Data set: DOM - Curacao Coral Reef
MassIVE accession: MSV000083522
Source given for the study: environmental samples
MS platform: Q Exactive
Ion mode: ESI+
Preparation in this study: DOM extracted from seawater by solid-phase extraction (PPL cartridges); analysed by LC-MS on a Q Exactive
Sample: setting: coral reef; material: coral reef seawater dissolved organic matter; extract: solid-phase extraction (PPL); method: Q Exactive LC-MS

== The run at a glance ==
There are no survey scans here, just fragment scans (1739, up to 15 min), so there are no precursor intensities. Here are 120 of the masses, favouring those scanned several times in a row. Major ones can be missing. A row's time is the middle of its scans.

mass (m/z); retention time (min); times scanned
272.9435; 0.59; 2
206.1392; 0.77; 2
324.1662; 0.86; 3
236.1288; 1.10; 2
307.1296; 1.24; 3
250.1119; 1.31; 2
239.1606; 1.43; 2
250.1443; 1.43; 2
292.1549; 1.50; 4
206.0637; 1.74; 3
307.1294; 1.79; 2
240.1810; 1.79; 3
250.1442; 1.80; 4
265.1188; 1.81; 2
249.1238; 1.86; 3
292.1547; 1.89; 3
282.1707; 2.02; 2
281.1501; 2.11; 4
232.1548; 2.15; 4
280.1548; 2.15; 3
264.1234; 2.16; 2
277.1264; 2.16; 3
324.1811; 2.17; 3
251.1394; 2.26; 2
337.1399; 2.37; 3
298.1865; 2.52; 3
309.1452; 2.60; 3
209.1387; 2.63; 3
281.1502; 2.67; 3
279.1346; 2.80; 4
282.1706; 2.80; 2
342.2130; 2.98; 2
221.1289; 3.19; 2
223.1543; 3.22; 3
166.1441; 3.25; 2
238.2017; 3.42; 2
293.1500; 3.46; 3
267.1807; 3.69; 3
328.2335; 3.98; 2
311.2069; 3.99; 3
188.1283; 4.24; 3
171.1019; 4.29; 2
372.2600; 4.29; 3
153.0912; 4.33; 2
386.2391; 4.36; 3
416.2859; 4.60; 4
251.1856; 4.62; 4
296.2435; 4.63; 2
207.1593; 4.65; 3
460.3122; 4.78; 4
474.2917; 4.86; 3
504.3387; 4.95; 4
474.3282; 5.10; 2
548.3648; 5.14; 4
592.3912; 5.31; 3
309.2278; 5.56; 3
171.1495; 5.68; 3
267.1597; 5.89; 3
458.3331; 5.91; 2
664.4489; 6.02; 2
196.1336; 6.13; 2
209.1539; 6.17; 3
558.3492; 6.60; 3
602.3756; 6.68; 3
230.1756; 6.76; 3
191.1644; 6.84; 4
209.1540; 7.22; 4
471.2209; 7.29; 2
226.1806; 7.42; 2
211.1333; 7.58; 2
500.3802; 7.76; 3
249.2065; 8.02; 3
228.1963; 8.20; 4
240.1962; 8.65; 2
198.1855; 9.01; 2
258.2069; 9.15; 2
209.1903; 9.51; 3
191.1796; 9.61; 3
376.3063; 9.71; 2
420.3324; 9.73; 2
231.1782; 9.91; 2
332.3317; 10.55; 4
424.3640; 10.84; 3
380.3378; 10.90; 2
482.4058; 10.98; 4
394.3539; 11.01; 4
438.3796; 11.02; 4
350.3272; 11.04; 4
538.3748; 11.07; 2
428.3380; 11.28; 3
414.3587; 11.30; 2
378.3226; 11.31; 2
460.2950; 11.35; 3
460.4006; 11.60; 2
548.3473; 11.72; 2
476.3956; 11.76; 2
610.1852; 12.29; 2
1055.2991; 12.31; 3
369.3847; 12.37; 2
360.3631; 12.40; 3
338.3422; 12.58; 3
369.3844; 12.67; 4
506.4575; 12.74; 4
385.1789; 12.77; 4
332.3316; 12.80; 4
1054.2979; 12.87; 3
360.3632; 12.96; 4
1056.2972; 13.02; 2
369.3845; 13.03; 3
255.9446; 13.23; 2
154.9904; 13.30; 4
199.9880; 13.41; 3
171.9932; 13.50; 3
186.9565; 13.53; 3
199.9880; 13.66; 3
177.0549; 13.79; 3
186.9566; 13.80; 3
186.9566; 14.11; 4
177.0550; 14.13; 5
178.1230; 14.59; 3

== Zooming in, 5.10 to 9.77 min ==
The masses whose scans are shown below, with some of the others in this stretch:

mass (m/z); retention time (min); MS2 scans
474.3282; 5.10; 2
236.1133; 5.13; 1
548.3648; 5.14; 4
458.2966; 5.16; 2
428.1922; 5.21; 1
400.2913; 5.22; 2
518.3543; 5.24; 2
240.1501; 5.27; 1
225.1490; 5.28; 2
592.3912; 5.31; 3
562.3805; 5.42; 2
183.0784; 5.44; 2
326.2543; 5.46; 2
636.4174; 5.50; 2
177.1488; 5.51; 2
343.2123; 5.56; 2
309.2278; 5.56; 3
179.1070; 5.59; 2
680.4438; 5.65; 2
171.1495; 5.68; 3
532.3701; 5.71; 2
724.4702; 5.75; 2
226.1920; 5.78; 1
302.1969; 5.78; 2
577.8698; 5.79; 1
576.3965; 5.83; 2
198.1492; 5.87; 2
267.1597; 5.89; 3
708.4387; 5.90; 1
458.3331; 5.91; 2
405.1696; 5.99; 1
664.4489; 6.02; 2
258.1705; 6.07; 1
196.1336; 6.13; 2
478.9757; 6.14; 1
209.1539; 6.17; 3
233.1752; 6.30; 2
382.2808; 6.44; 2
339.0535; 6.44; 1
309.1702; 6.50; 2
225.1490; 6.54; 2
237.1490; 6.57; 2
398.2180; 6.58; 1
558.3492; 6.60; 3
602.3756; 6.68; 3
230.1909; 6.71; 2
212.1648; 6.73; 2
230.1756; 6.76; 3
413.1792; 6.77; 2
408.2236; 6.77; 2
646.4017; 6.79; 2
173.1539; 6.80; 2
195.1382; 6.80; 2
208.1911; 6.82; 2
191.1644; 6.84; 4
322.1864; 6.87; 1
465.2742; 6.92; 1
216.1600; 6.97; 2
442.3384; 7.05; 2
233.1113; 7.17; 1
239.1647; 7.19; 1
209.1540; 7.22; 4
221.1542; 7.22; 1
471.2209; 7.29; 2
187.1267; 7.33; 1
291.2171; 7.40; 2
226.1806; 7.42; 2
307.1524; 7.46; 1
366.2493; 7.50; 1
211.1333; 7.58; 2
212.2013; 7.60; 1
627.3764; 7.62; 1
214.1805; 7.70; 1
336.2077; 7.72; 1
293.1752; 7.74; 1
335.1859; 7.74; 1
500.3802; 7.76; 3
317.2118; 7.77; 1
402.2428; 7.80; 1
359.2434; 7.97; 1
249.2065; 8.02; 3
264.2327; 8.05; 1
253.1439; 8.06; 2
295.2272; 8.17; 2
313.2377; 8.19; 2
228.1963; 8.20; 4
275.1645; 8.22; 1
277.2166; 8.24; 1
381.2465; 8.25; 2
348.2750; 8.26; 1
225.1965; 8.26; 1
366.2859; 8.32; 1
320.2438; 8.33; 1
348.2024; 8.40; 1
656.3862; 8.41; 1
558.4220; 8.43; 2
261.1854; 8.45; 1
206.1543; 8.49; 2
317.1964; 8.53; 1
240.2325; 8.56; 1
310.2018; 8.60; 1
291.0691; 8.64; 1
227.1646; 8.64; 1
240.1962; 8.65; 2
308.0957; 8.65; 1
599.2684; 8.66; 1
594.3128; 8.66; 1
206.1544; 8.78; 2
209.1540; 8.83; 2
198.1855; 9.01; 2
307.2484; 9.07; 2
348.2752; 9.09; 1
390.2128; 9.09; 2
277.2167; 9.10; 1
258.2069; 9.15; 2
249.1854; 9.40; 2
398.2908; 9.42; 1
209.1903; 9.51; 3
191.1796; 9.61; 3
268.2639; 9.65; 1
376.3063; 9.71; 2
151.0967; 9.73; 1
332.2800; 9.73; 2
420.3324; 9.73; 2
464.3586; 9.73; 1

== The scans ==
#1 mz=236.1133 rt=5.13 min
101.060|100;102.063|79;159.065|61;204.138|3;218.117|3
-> Likely formula C9H14O6 ([M+NH4]+, ion C9H18NO6+). This scan alone may not settle the call.
Annotated peaks: 101.060: C5H9O2+; 159.065: C7H11O4+
Candidates for C9H14O6 [M+NH4]+, with the chance of each: triacetin, CC(=O)OCC(COC(C)=O)OC(C)=O 0.22; 1,1-diacetyloxypropan-2-yl acetate, CC(=O)OC(C)C(OC(C)=O)OC(C)=O 0.08; 6-(acetyloxymethoxy)-6-oxohexanoic acid, CC(=O)OCOC(=O)CCCCC(=O)O 0.08; 3,3-diacetyloxypropyl acetate, CC(=O)OCCC(OC(C)=O)OC(C)=O 0.05; not listed 0.57

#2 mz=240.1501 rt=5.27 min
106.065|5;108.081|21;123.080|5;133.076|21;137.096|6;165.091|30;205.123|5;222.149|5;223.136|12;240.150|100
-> The ion is C15H18N3+.

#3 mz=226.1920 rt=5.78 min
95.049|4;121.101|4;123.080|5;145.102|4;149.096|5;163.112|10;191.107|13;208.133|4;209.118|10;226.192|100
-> By mass alone: 123.080 C8H11O+, 121.101 C9H13+, 95.049 C6H7O+.

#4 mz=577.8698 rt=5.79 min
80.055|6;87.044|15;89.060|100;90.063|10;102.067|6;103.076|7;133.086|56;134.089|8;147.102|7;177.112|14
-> By mass alone: 147.102 C7H15O3+, 133.086 C6H13O3+, 103.076 C5H11O2+, 89.060 C4H9O2+, 87.044 C4H7O2+. Possible markers: 133.086 (polyethylene glycol unit), 89.060 (polyethylene glycol unit).

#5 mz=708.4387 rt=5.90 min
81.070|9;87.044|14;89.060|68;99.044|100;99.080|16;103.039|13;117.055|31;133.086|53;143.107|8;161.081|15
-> Likely formula C31H62O16 ([M+NH4]+, ion C31H66NO16+).
Annotated peaks: 81.070: C6H9+; 87.044: C4H7O2+; 89.060: C4H9O2+; 99.044: C5H7O2+; 99.080: C6H11O+; 103.039: C4H7O3+; 117.055: C5H9O3+; 133.086: C6H13O3+; 143.107: C8H15O2+; 161.081: C7H13O4+

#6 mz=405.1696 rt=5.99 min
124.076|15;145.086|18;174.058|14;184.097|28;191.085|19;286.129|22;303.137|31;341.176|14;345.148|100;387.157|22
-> Neutral losses: C2H4O2 to 345.148. By mass alone: 145.086 C7H13O3+, 124.076 C7H10NO+. Tentative formulas, best first: C17H29N2O7S+, score 0.26.

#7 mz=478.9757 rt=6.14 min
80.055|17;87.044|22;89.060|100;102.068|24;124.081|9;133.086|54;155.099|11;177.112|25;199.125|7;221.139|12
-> By mass alone: 133.086 C6H13O3+, 89.060 C4H9O2+, 87.044 C4H7O2+. Possible markers: 133.086 (polyethylene glycol unit), 89.060 (polyethylene glycol unit).

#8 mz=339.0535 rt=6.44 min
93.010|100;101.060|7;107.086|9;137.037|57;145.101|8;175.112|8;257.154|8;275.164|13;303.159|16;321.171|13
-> Ion formula probably C11H22Cl3O5+.
Annotated peaks: 93.010: C3H6ClO+; 101.060: C5H9O2+; 107.086: C8H11+; 137.037: C5H10ClO2+; 145.101: C11H13+
Candidates for C11H21Cl3O5 [M+H]+, with the chance of each: OC(CCl)COCCOCC(CCl)OCC(O)CCl 0.12; not listed 0.88

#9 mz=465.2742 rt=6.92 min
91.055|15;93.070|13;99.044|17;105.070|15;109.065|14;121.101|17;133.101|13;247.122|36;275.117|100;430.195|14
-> By mass alone: 133.101 C10H13+, 121.101 C9H13+, 109.065 C7H9O+, 105.070 C8H9+, 99.044 C5H7O2+, 93.070 C7H9+, 91.055 C7H7+. Possible markers: 91.055 (benzyl or tropylium).

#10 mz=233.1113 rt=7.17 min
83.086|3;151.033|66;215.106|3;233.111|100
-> [M+H]+ of C13H16N2S; a weak lead is N-Cyclohexyl-1,3-benzothiazol-2-amine, c1ccc2sc(NC3CCCCC3)nc2c1 or something close to it.
Annotated peaks: 83.086: C6H11+; 151.033: C7H7N2S+; 233.111: C13H17N2S+ precursor
Candidates for C13H16N2S [M+H]+, with the chance of each: N-Cyclohexyl-1,3-benzothiazol-2-amine, c1ccc2sc(NC3CCCCC3)nc2c1 0.34; 3-cyclohexyl-1H-benzimidazole-2-thione, S=c1[nH]c2ccccc2n1C1CCCCC1 0.03; not listed 0.63

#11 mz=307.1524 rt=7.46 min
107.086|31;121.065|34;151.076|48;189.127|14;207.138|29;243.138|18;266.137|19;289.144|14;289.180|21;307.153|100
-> Ion formula probably C15H24NaO5+. This ion alone may not settle the call.
Annotated peaks: 107.086: C8H11+; 121.065: C8H9O+; 151.076: C9H11O2+; 189.127: C13H17O+; 207.138: C13H19O2+; 307.153: C15H24NaO5+ precursor

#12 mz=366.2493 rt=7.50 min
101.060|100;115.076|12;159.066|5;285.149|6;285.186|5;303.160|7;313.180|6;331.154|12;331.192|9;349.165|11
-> Ion formula probably C17H36NO7+. The call may need more than this one scan.
Annotated peaks: 101.060: C5H9O2+; 115.076: C6H11O2+; 159.066: C7H11O4+

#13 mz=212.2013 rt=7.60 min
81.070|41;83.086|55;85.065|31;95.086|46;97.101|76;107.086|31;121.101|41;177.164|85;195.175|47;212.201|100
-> The ion is C13H26NO+.
Annotated peaks: 81.070: C6H9+; 83.086: C6H11+; 85.065: C5H9O+; 95.086: C7H11+; 97.101: C7H13+; 107.086: C8H11+; 177.164: C13H21+; 195.175: C13H23O+; 212.201: C13H26NO+ precursor

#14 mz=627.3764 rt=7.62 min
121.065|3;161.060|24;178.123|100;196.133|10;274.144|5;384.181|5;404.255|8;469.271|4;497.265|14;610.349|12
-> The ion is C34H51N4O7+.
Annotated peaks: 161.060: C10H9O2+; 178.123: C11H16NO+; 196.133: C11H18NO2+; 274.144: C16H20NO3+; 384.181: C22H26NO5+; 404.255: C22H34N3O4+; 469.271: C27H37N2O5+; 497.265: C28H37N2O6+; 610.349: C34H48N3O7+

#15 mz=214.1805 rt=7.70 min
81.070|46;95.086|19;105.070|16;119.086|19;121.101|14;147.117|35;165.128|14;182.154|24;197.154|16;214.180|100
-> The ion is C12H24NO2+.
Annotated peaks: 81.070: C6H9+; 95.086: C7H11+; 105.070: C8H9+; 119.086: C9H11+; 121.101: C9H13+; 147.117: C11H15+; 165.128: C11H17O+; 182.154: C11H20NO+; 197.154: C12H21O2+; 214.180: C12H24NO2+ precursor

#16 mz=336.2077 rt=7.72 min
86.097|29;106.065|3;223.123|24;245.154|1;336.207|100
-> The ion is C21H26N3O+.
Annotated peaks: 86.097: C5H12N+; 106.065: C7H8N+; 223.123: C15H15N2+; 336.207: C21H26N3O+ precursor

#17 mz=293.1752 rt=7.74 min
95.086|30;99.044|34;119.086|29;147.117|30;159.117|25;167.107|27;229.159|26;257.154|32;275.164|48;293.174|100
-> The ion is C17H25O4+.
Annotated peaks: 95.086: C7H11+; 99.044: C5H7O2+; 119.086: C9H11+; 147.117: C11H15+; 159.117: C12H15+; 167.107: C10H15O2+; 229.159: C16H21O+; 257.154: C17H21O2+; 275.164: C17H23O3+; 293.174: C17H25O4+ precursor

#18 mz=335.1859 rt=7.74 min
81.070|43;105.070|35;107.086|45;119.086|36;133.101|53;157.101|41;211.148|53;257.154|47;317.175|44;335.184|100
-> The ion is C19H27O5+.
Annotated peaks: 81.070: C6H9+; 105.070: C8H9+; 107.086: C8H11+; 119.086: C9H11+; 133.101: C10H13+; 157.101: C12H13+; 211.148: C16H19+; 257.154: C17H21O2+; 317.175: C19H25O4+; 335.184: C19H27O5+ precursor

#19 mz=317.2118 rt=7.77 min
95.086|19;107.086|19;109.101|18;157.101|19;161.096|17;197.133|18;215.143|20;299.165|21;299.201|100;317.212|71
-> The ion is C20H29O3+.
Annotated peaks: 95.086: C7H11+; 107.086: C8H11+; 109.101: C8H13+; 157.101: C12H13+; 161.096: C11H13O+; 197.133: C15H17+; 215.143: C15H19O+; 299.201: C20H27O2+; 317.212: C20H29O3+ precursor

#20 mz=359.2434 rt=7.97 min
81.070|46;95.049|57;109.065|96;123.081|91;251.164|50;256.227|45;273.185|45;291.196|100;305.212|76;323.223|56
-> Likely formula C19H34O6 ([M+H]+, ion C19H35O6+).
Annotated peaks: 81.070: C6H9+; 95.049: C6H7O+; 109.065: C7H9O+; 123.081: C8H11O+; 273.185: C18H25O2+; 291.196: C18H27O3+; 305.212: C19H29O3+; 323.223: C19H31O4+

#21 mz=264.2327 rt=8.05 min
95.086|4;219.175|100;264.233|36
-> The ion is C17H30NO+.
Annotated peaks: 95.086: C7H11+; 219.175: C15H23O+; 264.233: C17H30NO+ precursor

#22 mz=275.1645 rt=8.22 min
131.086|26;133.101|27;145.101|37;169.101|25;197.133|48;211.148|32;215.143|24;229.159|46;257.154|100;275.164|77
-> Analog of parthenolide (C=C1C(=O)OC2C1CCC(C)=CCCC1(C)OC21); mass difference +26.0157, +C2H2. Ion C17H23O3+, neutral C17H22O3. Probably C2H2 more (two carbons and a double bond); the site is not known. The formula is firmer than the structure.
Annotated peaks: 131.086: C10H11+; 133.101: C10H13+; 145.101: C11H13+; 169.101: C13H13+; 197.133: C15H17+; 211.148: C16H19+; 215.143: C15H19O+; 229.159: C16H21O+; 257.154: C17H21O2+; 275.164: C17H23O3+ precursor

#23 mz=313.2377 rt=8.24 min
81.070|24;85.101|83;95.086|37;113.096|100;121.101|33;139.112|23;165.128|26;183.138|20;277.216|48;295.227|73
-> The ion is C18H33O4+.
Annotated peaks: 81.070: C6H9+; 85.101: C6H13+; 95.086: C7H11+; 113.096: C7H13O+; 121.101: C9H13+; 139.112: C9H15O+; 165.128: C11H17O+; 183.138: C11H19O2+; 277.216: C18H29O2+; 295.227: C18H31O3+

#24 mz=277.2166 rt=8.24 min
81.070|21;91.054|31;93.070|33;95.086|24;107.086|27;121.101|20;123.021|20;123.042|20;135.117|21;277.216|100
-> The ion is C18H29O2+.
Annotated peaks: 81.070: C6H9+; 91.054: C7H7+; 93.070: C7H9+; 95.086: C7H11+; 107.086: C8H11+; 121.101: C9H13+; 135.117: C10H15+; 277.216: C18H29O2+ precursor

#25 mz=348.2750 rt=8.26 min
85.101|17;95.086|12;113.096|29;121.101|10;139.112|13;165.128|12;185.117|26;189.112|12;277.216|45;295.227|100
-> Tentatively the lipid FA 18:1;O3 (C18H34O5, [M+NH4]+).
Annotated peaks: 85.101: C6H13+; 95.086: C7H11+; 113.096: C7H13O+; 121.101: C9H13+; 139.112: C9H15O+; 165.128: C11H17O+; 185.117: C10H17O3+; 189.112: C9H17O4+; 277.216: C18H29O2+; 295.227: C18H31O3+

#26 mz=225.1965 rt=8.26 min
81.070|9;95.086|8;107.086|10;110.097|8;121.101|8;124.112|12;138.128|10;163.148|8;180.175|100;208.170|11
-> The ion is C13H25N2O+.
Annotated peaks: 81.070: C6H9+; 95.086: C7H11+; 107.086: C8H11+; 110.097: C7H12N+; 121.101: C9H13+; 124.112: C8H14N+; 138.128: C9H16N+; 163.148: C12H19+; 180.175: C12H22N+; 208.170: C13H22NO+

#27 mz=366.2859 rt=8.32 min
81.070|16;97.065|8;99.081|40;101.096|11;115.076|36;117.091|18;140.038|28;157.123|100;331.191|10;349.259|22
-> Likely formula C18H36O6 ([M+NH4]+, ion C18H40NO6+).
Annotated peaks: 81.070: C6H9+; 97.065: C6H9O+; 99.081: C6H11O+; 101.096: C6H13O+; 115.076: C6H11O2+; 117.091: C6H13O2+; 157.123: C9H17O2+; 349.259: C18H37O6+

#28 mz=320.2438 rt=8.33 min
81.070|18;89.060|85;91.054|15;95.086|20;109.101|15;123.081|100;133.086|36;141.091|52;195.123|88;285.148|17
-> Ion formula probably C16H34NO5+. The call may need more than this one scan.
Annotated peaks: 81.070: C6H9+; 89.060: C4H9O2+; 91.054: C7H7+; 95.086: C7H11+; 109.101: C8H13+; 123.081: C8H11O+; 133.086: C6H13O3+; 141.091: C8H13O2+; 195.123: C8H19O5+

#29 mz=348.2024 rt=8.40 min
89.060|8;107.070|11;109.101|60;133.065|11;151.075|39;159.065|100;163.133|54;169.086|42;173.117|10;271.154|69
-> Likely formula C16H26O7 ([M+NH4]+, ion C16H30NO7+).
Annotated peaks: 89.060: C4H9O2+; 107.070: C4H11O3+; 109.101: C8H13+; 133.065: C9H9O+; 151.075: C9H11O2+; 159.065: C7H11O4+; 163.133: C8H19O3+; 169.086: C9H13O3+; 173.117: C9H17O3+; 271.154: C14H23O5+

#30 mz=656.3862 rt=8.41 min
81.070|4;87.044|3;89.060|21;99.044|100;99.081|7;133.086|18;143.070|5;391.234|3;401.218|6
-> Likely formula C30H54O14 ([M+NH4]+, ion C30H58NO14+).
Annotated peaks: 89.060: C4H9O2+; 99.044: C5H7O2+; 99.081: C6H11O+; 133.086: C6H13O3+; 143.070: C7H11O3+

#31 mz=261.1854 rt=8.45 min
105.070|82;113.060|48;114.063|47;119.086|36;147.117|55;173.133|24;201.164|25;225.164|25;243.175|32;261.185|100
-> The ion is C17H25O2+.
Annotated peaks: 105.070: C8H9+; 113.060: C6H9O2+; 119.086: C9H11+; 147.117: C11H15+; 173.133: C13H17+; 201.164: C15H21+; 225.164: C17H21+; 243.175: C17H23O+; 261.185: C17H25O2+ precursor

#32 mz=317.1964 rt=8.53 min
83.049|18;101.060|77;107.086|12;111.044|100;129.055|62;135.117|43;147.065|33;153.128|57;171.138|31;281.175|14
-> Likely formula C16H28O6 ([M+H]+, ion C16H29O6+).
Annotated peaks: 83.049: C5H7O+; 101.060: C5H9O2+; 107.086: C8H11+; 111.044: C6H7O2+; 129.055: C6H9O3+; 135.117: C10H15+; 147.065: C6H11O4+; 153.128: C10H17O+; 171.138: C10H19O2+; 281.175: C16H25O4+

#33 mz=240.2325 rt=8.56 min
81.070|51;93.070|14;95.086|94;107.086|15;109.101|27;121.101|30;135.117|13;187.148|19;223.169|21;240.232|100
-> The ion is C15H30NO+.
Annotated peaks: 81.070: C6H9+; 93.070: C7H9+; 95.086: C7H11+; 107.086: C8H11+; 109.101: C8H13+; 121.101: C9H13+; 240.232: C15H30NO+ precursor

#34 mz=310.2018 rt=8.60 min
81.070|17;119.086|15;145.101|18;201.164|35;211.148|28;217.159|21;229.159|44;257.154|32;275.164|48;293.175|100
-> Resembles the [M+NH4]+ spectrum of Isolactarorufin (CC1(C)CC2C(C1)C(C)(O)C13CC1(COC3=O)C2O, m/z 284.1856); the precursor differs by +C2H2. So [M+NH4]+ of C17H24O4. Probably C2H2 more (two carbons and a double bond); the site is not known. The scaffold is a hypothesis.
Annotated peaks: 81.070: C6H9+; 119.086: C9H11+; 145.101: C11H13+; 201.164: C15H21+; 211.148: C16H19+; 229.159: C16H21O+; 257.154: C17H21O2+; 275.164: C17H23O3+; 293.175: C17H25O4+

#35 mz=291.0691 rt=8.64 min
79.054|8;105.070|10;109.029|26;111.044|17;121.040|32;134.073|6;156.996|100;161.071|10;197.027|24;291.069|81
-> [M+H]+ of C15H14O4S; a weak lead is 4-((4-(Allyloxy)phenyl)sulfonyl)phenol, C=CCOc1ccc(S(=O)(=O)c2ccc(O)cc2)cc1 or something close to it.
Annotated peaks: 79.054: C6H7+; 105.070: C8H9+; 109.029: C6H5O2+; 111.044: C6H7O2+; 156.996: C6H5O3S+; 197.027: C9H9O3S+; 291.069: C15H15O4S+ precursor
Candidates for C15H14O4S [M+H]+, with the chance of each: 4-((4-(Allyloxy)phenyl)sulfonyl)phenol, C=CCOc1ccc(S(=O)(=O)c2ccc(O)cc2)cc1 0.18; 4-(4-hydroxyphenyl)sulfonyl-2-prop-2-enylphenol, C=CCc1cc(S(=O)(=O)c2ccc(O)cc2)ccc1O 0.10; not listed 0.72

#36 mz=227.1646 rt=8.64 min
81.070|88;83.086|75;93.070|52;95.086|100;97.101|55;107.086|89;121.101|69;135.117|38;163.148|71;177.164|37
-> Putatively Brassylic acid (C13H24O4, [M+H-H2O]+): C(=O)(O)CCCCCCCCCCCC(=O)O Chain, branch and double-bond positions are not determined.
Annotated peaks: 81.070: C6H9+; 83.086: C6H11+; 93.070: C7H9+; 95.086: C7H11+; 97.101: C7H13+; 107.086: C8H11+; 121.101: C9H13+; 135.117: C10H15+; 163.148: C12H19+

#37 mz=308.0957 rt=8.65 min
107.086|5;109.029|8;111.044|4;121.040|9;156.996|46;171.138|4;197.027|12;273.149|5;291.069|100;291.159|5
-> Comes out with scan 35, and the two masses fit one molecule, C15H14O4S, as [M+H]+ there and [M+NH4]+ here. So this ion is probably C15H18NO4S+.
Annotated peaks: 107.086: C8H11+; 109.029: C6H5O2+; 111.044: C6H7O2+; 156.996: C6H5O3S+; 197.027: C9H9O3S+; 291.069: C15H15O4S+
Candidates for C15H14O4S [M+NH4]+, with the chance of each: 4-((4-(Allyloxy)phenyl)sulfonyl)phenol, C=CCOc1ccc(S(=O)(=O)c2ccc(O)cc2)cc1 0.10; 4-(4-hydroxyphenyl)sulfonyl-2-prop-2-enylphenol, C=CCc1cc(S(=O)(=O)c2ccc(O)cc2)ccc1O 0.05; not listed 0.85

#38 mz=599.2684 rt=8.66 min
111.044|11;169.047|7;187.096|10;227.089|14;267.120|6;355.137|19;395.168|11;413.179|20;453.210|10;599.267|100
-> Likely formula C27H44O13 ([M+Na]+, ion C27H44NaO13+).
Annotated peaks: 111.044: C6H7O2+; 169.047: C6H10NaO4+; 187.096: C9H15O4+; 227.089: C9H16NaO5+; 267.120: C12H20NaO5+; 355.137: C15H24NaO8+; 395.168: C18H28NaO8+; 413.179: C18H30NaO9+; 453.210: C21H34NaO9+; 599.267: C27H44NaO13+ precursor

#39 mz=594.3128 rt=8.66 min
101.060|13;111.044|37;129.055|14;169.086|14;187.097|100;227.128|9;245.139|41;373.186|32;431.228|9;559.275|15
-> Comes out with scan 38, and the two masses fit one molecule, C27H44O13, as [M+Na]+ there and [M+NH4]+ here. So this ion is probably C27H48NO13+.
Annotated peaks: 101.060: C5H9O2+; 111.044: C6H7O2+; 129.055: C6H9O3+; 169.086: C9H13O3+; 187.097: C9H15O4+; 227.128: C12H19O4+; 245.139: C12H21O5+; 373.186: C18H29O8+; 431.228: C21H35O9+; 559.275: C27H43O12+

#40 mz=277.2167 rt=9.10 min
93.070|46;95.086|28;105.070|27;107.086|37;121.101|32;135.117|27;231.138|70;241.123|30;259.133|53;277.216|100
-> The ion is C18H29O2+.
Annotated peaks: 93.070: C7H9+; 95.086: C7H11+; 105.070: C8H9+; 107.086: C8H11+; 121.101: C9H13+; 135.117: C10H15+; 277.216: C18H29O2+ precursor

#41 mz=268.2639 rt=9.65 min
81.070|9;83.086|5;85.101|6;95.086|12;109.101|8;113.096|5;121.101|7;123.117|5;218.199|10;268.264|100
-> Ion formula probably C17H34NO+.
Annotated peaks: 81.070: C6H9+; 83.086: C6H11+; 85.101: C6H13+; 95.086: C7H11+; 109.101: C8H13+; 113.096: C7H13O+; 121.101: C9H13+; 123.117: C9H15+; 268.264: C17H34NO+ precursor

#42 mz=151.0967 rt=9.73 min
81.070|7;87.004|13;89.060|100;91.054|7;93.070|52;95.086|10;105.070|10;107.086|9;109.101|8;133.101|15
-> Tentatively Triethylene glycol, OCCOCCOCCO (C6H14O4, [M+H]+).
Annotated peaks: 89.060: C4H9O2+
Candidates for C6H14O4 [M+H]+, with the chance of each: Triethylene glycol, OCCOCCOCCO 0.68; not listed 0.32

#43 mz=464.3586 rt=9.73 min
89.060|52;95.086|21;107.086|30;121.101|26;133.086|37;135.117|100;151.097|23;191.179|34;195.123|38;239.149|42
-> Likely formula C24H46O7 ([M+NH4]+, ion C24H50NO7+).
Annotated peaks: 95.086: C7H11+; 107.086: C8H11+; 121.101: C9H13+; 135.117: C10H15+; 151.097: C6H15O4+; 191.179: C14H23+; 195.123: C8H19O5+; 239.149: C10H23O6+

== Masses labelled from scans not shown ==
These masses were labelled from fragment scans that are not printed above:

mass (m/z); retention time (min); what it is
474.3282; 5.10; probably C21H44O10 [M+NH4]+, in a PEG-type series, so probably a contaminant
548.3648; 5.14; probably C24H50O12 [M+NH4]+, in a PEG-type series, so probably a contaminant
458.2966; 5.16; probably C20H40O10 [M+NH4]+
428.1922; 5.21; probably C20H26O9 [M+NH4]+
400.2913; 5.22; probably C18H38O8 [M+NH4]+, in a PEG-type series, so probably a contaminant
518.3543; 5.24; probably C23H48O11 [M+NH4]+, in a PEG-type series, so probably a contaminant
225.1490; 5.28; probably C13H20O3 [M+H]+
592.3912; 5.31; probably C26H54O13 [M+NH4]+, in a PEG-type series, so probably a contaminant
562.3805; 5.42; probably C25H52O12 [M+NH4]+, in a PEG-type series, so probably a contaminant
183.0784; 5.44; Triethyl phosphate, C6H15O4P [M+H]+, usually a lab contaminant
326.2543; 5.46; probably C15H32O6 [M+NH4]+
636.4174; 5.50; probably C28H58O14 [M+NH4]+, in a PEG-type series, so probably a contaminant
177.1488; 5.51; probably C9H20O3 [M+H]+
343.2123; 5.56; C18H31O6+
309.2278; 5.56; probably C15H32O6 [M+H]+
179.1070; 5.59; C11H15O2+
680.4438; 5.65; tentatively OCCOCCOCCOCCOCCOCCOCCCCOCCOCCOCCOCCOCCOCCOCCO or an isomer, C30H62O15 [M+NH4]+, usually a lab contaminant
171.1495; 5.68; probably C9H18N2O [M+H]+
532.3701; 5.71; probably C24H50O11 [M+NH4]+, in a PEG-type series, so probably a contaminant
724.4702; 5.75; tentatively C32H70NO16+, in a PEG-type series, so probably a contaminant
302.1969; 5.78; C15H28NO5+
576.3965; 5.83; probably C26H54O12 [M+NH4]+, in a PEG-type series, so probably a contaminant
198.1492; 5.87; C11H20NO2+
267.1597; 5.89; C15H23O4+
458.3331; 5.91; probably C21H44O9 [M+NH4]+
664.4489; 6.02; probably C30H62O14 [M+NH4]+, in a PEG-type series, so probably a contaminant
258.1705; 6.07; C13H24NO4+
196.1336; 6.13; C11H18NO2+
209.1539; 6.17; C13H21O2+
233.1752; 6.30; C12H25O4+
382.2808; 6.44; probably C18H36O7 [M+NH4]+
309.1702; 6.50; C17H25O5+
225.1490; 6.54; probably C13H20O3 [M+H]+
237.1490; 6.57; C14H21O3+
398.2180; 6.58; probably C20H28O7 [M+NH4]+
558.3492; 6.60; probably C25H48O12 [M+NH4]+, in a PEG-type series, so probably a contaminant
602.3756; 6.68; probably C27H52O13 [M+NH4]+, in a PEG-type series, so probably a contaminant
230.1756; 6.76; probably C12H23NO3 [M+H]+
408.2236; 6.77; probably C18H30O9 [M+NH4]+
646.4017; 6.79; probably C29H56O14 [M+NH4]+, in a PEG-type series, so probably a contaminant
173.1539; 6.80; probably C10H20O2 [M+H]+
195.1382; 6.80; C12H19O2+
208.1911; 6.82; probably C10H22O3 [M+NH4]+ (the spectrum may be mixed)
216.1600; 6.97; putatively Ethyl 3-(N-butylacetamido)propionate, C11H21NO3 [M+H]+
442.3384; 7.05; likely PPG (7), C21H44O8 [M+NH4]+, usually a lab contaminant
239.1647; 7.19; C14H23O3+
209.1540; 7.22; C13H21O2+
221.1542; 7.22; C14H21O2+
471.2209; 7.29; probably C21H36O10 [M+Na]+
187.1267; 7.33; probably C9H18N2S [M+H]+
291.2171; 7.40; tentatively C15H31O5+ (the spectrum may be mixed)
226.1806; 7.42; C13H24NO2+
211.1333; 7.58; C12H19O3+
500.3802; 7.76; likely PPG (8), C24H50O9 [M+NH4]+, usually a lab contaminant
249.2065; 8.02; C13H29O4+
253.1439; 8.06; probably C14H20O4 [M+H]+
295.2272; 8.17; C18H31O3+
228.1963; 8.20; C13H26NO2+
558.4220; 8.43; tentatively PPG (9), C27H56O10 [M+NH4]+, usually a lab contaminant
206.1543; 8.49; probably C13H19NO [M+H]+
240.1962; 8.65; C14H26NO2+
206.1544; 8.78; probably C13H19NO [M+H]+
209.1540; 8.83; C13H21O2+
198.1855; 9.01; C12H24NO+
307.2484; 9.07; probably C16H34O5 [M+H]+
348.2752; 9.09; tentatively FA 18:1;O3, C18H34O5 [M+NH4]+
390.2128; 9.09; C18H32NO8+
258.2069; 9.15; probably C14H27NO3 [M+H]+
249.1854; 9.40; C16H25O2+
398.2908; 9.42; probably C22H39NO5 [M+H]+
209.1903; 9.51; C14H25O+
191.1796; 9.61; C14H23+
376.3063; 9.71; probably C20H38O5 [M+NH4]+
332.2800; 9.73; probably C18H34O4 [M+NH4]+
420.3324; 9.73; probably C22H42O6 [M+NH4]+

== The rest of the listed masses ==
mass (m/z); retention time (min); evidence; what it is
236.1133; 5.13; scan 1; probably C9H14O6 [M+NH4]+
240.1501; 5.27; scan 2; probably C15H18N3+
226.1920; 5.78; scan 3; unknown
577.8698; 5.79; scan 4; unknown
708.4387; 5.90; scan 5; probably C31H62O16 [M+NH4]+
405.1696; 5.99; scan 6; unknown
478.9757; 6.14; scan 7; unknown
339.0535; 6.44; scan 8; tentatively C11H22Cl3O5+
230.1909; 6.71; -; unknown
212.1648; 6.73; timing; probably [M+H-H2O]+ of the molecule that gives 230.1756 (C12H23NO3)
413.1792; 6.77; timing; probably [M+Na]+ of the molecule that gives 408.2236 (C18H30O9)
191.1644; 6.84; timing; probably [M+H]+ of the molecule that gives 208.1911 (C10H22O3)
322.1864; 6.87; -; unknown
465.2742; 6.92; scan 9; unknown
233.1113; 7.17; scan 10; tentatively N-Cyclohexyl-1,3-benzothiazol-2-amine or an isomer, C13H16N2S [M+H]+, usually a lab contaminant
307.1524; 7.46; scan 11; tentatively C15H24NaO5+
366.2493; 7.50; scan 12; tentatively C17H36NO7+
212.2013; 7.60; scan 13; C13H26NO+
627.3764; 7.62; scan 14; C34H51N4O7+
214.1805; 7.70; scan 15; C12H24NO2+
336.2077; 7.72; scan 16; C21H26N3O+
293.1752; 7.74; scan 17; C17H25O4+
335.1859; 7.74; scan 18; C19H27O5+
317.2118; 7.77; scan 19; C20H29O3+
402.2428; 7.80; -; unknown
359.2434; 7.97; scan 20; probably C19H34O6 [M+H]+
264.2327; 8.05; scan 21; C17H30NO+
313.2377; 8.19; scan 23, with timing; probably [M+H-H2O]+ of the molecule that gives 348.2750 (tentatively FA 18:1;O3)
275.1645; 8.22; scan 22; C17H23O3+
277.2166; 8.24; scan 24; C18H29O2+
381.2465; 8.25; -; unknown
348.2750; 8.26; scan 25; tentatively FA 18:1;O3, C18H34O5 [M+NH4]+
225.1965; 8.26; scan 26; C13H25N2O+
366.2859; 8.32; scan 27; probably C18H36O6 [M+NH4]+
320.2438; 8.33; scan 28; tentatively C16H34NO5+
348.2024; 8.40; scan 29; probably C16H26O7 [M+NH4]+
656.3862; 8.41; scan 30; probably C30H54O14 [M+NH4]+
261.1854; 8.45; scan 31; C17H25O2+
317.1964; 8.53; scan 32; probably C16H28O6 [M+H]+
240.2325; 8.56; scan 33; C15H30NO+
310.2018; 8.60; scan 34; probably C17H24O4 [M+NH4]+
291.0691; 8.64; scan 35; tentatively 4-((4-(Allyloxy)phenyl)sulfonyl)phenol or an isomer, C15H14O4S [M+H]+, usually a lab contaminant
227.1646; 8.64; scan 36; putatively Brassylic acid or an isomer, C13H24O4 [M+H-H2O]+, usually a lab contaminant
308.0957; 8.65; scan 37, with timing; probably [M+NH4]+ of the molecule that gives 291.0691 (tentatively 4-((4-(Allyloxy)phenyl)sulfonyl)phenol or an isomer), usually a lab contaminant
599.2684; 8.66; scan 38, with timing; probably [M+Na]+ of the molecule that gives 594.3128 (C27H44O13)
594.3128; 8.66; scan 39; probably C27H44O13 [M+NH4]+
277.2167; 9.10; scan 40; C18H29O2+
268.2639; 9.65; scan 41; tentatively C17H34NO+
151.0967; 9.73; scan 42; tentatively Triethylene glycol, C6H14O4 [M+H]+, usually a lab contaminant
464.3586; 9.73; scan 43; probably C24H46O7 [M+NH4]+

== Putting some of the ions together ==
- At 6.76 min, 2 masses probably come from one molecule, C12H23NO3: 230.1756 [M+H]+ and 212.1648 [M+H-H2O]+.
- At 6.77 min, 2 masses probably come from one molecule, C18H30O9: 408.2236 [M+NH4]+ and 413.1792 [M+Na]+.
- At 6.82 min, 2 masses probably come from one molecule, C10H22O3: 208.1911 [M+NH4]+ and 191.1644 [M+H]+.
- At 8.26 min, 2 masses probably come from one molecule, tentatively FA 18:1;O3 (C18H34O5): 348.2750 [M+NH4]+ and 313.2377 [M+H-H2O]+.
- At 8.64 min, 2 masses probably come from one molecule, tentatively 4-((4-(Allyloxy)phenyl)sulfonyl)phenol or an isomer (C15H14O4S), usually a lab contaminant: 291.0691 [M+H]+ and 308.0957 [M+NH4]+.
- At 8.66 min, 2 masses probably come from one molecule, C27H44O13: 594.3128 [M+NH4]+ and 599.2684 [M+Na]+.